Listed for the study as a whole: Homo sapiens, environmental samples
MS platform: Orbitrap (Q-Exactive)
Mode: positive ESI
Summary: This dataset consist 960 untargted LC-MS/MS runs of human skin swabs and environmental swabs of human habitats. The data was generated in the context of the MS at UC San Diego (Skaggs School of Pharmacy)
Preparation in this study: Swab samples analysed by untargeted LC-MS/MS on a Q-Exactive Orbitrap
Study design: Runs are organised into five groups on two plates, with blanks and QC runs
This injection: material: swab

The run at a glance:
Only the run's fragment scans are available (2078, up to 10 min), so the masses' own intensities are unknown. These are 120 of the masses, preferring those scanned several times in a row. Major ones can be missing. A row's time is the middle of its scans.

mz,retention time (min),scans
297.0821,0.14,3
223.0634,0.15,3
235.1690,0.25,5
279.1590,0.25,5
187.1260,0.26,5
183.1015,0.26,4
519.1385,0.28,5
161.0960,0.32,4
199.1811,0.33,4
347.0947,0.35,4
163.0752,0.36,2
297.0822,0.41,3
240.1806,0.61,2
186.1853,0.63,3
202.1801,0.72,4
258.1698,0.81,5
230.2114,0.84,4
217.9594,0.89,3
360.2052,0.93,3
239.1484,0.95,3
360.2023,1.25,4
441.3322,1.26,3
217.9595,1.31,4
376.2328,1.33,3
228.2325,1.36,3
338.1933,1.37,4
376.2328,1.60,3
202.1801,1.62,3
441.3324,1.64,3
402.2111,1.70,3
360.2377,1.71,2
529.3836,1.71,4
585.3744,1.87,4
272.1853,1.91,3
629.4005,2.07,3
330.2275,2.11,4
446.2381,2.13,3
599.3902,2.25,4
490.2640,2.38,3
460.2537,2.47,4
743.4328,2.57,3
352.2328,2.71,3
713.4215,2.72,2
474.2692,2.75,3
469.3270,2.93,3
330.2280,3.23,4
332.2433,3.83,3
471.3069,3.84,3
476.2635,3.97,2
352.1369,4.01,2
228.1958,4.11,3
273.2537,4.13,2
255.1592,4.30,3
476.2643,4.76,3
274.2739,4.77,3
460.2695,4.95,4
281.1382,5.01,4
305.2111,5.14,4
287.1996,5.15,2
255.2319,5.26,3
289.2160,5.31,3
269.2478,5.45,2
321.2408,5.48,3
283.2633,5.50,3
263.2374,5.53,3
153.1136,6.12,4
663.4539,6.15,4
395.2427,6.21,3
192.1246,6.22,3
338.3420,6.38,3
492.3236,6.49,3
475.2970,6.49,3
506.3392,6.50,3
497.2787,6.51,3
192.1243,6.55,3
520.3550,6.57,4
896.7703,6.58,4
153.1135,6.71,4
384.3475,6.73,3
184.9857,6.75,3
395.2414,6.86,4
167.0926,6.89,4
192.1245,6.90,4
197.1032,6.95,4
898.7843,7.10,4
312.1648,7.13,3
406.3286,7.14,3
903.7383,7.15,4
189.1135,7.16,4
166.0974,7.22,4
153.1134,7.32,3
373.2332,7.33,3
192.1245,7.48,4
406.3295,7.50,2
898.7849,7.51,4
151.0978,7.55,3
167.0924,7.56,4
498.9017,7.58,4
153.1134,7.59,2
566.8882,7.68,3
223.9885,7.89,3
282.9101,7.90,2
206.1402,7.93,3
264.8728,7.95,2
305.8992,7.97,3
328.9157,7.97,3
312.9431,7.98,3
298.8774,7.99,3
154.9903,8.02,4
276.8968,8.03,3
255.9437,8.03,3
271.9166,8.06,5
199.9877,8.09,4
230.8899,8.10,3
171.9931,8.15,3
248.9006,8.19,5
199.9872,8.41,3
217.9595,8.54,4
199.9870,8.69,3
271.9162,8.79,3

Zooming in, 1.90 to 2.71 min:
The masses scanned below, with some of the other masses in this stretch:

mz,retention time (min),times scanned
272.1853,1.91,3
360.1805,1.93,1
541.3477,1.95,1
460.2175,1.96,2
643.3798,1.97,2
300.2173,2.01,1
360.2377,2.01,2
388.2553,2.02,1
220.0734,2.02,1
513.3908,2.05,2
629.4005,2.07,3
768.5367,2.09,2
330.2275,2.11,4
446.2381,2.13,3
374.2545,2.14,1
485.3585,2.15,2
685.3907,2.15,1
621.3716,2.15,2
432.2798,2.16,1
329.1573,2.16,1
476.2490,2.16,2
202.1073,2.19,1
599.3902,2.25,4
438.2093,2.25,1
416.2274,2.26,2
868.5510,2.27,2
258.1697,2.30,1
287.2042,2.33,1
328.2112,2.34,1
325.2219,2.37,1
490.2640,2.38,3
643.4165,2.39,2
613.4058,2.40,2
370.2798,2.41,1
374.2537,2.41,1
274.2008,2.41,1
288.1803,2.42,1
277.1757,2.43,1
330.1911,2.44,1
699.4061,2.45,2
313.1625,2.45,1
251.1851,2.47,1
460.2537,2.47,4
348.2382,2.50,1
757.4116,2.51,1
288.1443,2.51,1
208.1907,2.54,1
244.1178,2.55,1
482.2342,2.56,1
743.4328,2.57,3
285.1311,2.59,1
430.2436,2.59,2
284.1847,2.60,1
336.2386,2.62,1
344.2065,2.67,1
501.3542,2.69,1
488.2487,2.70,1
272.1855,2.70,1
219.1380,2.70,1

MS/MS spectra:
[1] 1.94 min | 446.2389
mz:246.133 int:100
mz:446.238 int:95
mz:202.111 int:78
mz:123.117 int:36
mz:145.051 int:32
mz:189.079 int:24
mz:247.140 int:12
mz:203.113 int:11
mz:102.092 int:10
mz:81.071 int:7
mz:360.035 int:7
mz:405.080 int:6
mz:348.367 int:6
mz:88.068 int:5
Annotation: By mass alone: 102.092 C5H12NO+.

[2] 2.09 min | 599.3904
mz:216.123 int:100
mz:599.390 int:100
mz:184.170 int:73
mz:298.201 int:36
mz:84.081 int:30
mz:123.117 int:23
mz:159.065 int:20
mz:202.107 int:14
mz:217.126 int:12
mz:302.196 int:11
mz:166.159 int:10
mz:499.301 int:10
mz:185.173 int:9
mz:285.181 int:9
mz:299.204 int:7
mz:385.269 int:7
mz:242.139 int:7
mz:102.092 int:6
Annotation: Best ion formula, uncertain: C31H55N2O9+. Confidence 0.67.

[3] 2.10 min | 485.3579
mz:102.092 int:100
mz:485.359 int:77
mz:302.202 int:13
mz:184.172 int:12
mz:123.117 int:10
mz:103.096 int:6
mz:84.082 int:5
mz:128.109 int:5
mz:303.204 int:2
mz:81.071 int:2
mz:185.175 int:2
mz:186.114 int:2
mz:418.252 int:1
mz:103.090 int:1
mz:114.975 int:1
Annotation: Ion C26H49N2O6+, likely [M+H]+ of C26H48N2O6; structure open. This scan alone may not settle the call. Confidence 0.75.
Possible structures for C26H48N2O6 [M+H]+ (probability):
0.25 CC1(C)CC(OC(=O)CCC(=O)OC2CC(C)(C)N(CCO)C(C)(C)C2)CC(C)(C)N1CCO
0.75 something else

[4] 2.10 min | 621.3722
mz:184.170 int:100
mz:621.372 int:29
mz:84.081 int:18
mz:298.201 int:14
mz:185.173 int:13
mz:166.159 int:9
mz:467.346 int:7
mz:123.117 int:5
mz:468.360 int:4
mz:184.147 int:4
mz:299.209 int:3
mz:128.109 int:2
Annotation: By mass alone: 166.159 C11H20N+, 84.081 C5H10N+.

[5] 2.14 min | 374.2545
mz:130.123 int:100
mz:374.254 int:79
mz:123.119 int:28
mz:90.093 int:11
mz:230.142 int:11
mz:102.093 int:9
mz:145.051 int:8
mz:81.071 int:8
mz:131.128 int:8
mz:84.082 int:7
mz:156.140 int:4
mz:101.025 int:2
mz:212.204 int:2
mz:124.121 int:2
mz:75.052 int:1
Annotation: Ion C19H36NO6+, likely [M+H]+ of C19H35NO6; structure open. This scan alone may not settle the call. Confidence 0.75.

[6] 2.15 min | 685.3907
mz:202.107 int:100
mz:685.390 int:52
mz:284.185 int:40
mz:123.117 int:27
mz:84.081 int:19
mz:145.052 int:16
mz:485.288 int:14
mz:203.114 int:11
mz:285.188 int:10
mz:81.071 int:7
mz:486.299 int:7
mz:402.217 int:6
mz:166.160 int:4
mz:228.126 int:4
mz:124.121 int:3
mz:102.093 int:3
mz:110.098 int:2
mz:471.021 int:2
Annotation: Best ion formula, uncertain: C34H57N2O12+. Confidence 0.67.
Possible structures for C34H56N2O12 [M+H]+ (probability):
0.19 CC1(C)CC(OC(=O)CCC(=O)OC2CC(C)(C)N(CCOC(=O)CCC(=O)O)C(C)(C)C2)CC(C)(C)N1CCOC(=O)CCC(=O)O (in silico)
0.81 something else

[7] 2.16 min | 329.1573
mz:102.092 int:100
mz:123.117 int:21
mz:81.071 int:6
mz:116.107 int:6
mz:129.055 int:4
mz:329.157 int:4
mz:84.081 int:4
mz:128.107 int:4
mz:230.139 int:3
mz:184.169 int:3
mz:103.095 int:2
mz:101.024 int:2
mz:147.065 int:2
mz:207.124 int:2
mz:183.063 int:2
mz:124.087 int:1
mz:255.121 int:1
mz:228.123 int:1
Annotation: Best ion formula, uncertain: C16H25O7+. This scan alone may not settle the call. Much of the strong signal is not assigned to this ion.

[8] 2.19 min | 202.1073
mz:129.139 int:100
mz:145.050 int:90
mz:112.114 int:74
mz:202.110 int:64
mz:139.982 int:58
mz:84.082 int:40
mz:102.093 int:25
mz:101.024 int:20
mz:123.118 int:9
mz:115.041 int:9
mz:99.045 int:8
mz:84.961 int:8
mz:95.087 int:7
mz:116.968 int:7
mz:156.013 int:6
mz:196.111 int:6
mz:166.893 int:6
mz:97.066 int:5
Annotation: By mass alone: 101.024 C4H5O3+, 99.045 C5H7O2+, 97.066 C6H9O+.

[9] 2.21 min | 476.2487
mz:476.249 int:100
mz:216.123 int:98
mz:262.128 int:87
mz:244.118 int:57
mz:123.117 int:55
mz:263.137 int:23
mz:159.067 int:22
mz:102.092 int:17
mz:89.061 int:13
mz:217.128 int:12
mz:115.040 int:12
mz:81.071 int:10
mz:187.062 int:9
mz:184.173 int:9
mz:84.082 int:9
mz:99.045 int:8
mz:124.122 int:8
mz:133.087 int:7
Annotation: Best ion formula, uncertain: C22H38NO10+. This scan alone may not settle the call. Confidence 0.90.

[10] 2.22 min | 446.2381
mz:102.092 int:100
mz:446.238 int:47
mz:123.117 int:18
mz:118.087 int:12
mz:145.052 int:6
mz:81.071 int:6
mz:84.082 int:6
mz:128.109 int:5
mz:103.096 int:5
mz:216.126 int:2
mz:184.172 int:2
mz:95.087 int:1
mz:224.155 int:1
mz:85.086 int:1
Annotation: By mass alone: 118.087 C5H12NO2+, 102.092 C5H12NO+.

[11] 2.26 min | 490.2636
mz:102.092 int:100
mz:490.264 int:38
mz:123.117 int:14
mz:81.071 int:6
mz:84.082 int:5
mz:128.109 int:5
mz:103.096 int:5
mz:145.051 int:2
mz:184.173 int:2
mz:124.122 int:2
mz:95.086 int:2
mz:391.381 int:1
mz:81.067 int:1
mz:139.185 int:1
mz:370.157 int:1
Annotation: Best ion formula, uncertain: C23H40NO10+. This scan alone may not settle the call. Confidence 0.72.

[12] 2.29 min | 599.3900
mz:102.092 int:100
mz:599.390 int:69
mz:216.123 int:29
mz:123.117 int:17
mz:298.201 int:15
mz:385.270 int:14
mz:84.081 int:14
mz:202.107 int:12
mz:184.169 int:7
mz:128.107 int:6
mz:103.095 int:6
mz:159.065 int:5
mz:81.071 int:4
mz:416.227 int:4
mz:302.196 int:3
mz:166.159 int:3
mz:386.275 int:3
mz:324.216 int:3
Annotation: By mass alone: 102.092 C5H12NO+, 84.081 C5H10N+.

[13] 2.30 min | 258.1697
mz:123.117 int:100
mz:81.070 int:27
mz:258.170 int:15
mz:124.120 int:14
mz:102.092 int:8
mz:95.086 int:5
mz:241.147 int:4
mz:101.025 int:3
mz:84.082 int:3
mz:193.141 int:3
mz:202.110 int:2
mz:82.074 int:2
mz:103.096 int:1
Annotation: Ion C13H24NO4+, likely [M+NH4]+ of C13H20O4; structure open. Confidence 0.81.

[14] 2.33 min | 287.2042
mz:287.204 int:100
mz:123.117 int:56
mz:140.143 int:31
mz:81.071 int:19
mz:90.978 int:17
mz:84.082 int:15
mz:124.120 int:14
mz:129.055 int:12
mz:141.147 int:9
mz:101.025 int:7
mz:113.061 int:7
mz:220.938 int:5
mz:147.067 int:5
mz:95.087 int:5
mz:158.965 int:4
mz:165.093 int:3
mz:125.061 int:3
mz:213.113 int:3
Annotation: Best ion formula, uncertain: C15H28NO4+. The selected precursor is its M+1 isotope peak. Confidence 0.63.

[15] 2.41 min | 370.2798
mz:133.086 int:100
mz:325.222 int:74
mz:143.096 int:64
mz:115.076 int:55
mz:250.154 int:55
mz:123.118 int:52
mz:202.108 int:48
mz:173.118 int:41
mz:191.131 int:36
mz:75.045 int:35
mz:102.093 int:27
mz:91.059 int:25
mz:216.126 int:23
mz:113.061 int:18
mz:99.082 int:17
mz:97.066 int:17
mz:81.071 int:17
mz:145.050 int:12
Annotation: Best ion formula, uncertain: C17H40NO7+. This scan alone may not settle the call. Confidence 0.82.

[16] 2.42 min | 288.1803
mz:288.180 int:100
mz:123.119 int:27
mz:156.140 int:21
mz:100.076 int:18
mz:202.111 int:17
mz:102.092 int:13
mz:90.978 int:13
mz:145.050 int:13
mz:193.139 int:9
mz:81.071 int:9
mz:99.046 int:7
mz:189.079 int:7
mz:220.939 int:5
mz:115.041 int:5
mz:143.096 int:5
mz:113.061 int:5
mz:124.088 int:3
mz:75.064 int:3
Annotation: Composition C14H26NO5+; not identified further. This scan alone may not settle the call.

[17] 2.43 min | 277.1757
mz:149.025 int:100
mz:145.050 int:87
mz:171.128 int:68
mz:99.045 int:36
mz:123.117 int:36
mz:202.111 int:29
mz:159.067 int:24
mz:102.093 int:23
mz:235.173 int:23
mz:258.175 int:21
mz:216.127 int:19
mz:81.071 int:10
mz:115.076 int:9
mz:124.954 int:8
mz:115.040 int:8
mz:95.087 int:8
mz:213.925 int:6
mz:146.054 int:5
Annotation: By mass alone: 115.076 C6H11O2+, 99.045 C5H7O2+, 81.071 C6H9+.

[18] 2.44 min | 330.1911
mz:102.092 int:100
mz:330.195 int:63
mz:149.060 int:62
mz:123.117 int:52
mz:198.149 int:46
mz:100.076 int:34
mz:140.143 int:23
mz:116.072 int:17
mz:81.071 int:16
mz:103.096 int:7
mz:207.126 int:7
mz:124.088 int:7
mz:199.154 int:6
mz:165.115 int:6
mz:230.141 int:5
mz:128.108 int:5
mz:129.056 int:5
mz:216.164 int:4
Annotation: Losses from the precursor: C5H8O4 to 198.149. By mass alone: 140.143 C9H18N+, 102.092 C5H12NO+, 100.076 C5H10NO+.

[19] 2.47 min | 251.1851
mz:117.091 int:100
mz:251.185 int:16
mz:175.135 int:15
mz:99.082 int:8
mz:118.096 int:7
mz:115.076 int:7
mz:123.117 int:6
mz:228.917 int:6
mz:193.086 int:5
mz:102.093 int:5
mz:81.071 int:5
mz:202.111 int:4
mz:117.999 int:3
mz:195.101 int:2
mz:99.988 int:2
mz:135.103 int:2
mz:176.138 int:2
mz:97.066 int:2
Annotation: Ion C12H27O5+, likely [M+H]+ of C12H26O5; structure open. This scan alone may not settle the call. Confidence 0.92.

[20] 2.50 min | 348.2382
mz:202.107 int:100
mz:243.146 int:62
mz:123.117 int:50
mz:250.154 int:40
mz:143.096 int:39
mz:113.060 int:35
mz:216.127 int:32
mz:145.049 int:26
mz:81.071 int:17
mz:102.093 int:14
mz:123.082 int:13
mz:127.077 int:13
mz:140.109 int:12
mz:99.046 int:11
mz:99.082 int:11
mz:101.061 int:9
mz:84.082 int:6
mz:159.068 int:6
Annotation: Ion C17H34NO6+, likely [M+H]+ of C17H33NO6; structure open. This scan alone may not settle the call. Confidence 0.89.

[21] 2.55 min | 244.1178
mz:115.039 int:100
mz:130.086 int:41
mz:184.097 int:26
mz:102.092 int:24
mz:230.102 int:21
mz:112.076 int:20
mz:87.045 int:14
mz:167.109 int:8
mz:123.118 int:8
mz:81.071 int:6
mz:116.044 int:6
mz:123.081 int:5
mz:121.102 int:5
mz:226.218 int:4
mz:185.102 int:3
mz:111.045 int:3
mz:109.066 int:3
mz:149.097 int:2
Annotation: Best ion formula, uncertain: C11H18NO5+. Confidence 0.82.
Possible structures for C11H17NO5 [M+H]+ (probability):
0.16 COC(=O)CCC(=O)N1C(=O)OCC1C(C)C
0.84 something else

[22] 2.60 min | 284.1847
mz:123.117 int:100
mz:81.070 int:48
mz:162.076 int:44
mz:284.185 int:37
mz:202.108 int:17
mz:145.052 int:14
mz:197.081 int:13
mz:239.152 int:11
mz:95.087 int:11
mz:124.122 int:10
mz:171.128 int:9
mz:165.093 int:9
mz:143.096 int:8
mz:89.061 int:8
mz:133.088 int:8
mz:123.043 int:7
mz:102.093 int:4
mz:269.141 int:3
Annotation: Best ion formula, uncertain: C15H26NO4+. The call may need more than this one scan. Confidence 0.60.

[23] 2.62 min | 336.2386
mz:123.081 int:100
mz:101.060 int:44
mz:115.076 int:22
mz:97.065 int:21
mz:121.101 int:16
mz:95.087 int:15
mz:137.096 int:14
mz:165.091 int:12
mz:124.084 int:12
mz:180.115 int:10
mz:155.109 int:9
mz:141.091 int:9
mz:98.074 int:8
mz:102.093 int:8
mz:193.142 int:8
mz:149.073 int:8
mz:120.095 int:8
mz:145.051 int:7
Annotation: Ion C16H34NO6+, likely [M+NH4]+ of C16H30O6; structure open. This scan alone may not settle the call. Confidence 0.83.

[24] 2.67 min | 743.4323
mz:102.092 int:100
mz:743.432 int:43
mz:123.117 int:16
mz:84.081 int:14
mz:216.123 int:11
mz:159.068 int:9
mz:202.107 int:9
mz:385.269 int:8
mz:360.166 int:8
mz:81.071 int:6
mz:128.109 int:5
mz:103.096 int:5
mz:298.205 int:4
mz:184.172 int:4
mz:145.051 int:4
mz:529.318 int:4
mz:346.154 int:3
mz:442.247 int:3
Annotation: By mass alone: 102.092 C5H12NO+, 84.081 C5H10N+, 81.071 C6H9+.

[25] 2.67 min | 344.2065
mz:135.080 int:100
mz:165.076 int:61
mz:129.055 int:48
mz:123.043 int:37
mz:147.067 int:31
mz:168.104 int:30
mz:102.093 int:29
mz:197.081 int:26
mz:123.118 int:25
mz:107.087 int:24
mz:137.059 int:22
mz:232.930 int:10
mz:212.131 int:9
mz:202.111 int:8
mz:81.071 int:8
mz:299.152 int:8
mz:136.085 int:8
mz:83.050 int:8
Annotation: Ion C17H30NO6+, likely [M+NH4]+ of C17H26O6; structure open. This scan alone may not settle the call. Confidence 0.87.

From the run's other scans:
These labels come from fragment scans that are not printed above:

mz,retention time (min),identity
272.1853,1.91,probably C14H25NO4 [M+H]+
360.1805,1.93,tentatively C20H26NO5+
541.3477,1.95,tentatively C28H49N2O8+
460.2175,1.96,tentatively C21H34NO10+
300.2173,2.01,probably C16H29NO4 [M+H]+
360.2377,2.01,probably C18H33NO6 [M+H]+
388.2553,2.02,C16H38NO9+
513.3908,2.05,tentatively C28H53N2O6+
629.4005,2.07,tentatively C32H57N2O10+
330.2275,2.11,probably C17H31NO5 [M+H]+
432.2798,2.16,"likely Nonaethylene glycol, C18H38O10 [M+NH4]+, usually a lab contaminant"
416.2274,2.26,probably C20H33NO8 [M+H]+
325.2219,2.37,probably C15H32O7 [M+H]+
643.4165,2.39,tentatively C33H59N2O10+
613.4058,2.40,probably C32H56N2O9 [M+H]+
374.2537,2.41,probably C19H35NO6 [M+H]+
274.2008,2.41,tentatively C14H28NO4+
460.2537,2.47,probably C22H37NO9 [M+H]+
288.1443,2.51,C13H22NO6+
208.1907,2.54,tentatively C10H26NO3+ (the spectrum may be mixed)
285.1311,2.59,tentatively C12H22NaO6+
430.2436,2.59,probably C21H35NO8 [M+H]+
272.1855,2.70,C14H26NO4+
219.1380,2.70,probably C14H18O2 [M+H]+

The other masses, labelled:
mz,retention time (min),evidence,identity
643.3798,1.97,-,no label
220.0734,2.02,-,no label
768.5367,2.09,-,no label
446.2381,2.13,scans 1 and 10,no label
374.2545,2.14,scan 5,probably C19H35NO6 [M+H]+
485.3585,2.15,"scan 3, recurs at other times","probably C26H48N2O6 [M+H]+ (perhaps background, or a peak's tail)"
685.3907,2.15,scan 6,tentatively C34H57N2O12+
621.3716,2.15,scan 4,no label
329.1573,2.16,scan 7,tentatively C16H25O7+ (the spectrum may be mixed)
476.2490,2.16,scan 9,tentatively C22H38NO10+
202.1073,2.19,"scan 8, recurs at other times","no label (perhaps background, or a peak's tail)"
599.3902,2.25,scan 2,tentatively C31H55N2O9+
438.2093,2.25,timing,probably [M+Na]+ of the molecule that gives 416.2274 (C20H33NO8)
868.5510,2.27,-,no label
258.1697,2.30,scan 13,probably C13H20O4 [M+NH4]+
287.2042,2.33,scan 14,perhaps an isotope peak of C15H28NO4+
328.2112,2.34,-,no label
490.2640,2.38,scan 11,tentatively C23H40NO10+
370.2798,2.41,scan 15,tentatively C17H40NO7+
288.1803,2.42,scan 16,probably C14H26NO5+
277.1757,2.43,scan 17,no label
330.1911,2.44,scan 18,no label
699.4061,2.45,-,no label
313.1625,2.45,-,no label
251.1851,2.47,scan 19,probably C12H26O5 [M+H]+
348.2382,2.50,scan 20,probably C17H33NO6 [M+H]+
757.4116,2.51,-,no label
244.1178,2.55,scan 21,tentatively C11H18NO5+
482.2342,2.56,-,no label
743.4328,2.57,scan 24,no label
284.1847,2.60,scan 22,tentatively C15H26NO4+
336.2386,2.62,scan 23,probably C16H30O6 [M+NH4]+
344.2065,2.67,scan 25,probably C17H26O6 [M+NH4]+
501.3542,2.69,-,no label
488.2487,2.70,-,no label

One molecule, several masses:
- At 2.26 min, 2 masses probably come from one molecule, C20H33NO8: 416.2274 [M+H]+ and 438.2093 [M+Na]+.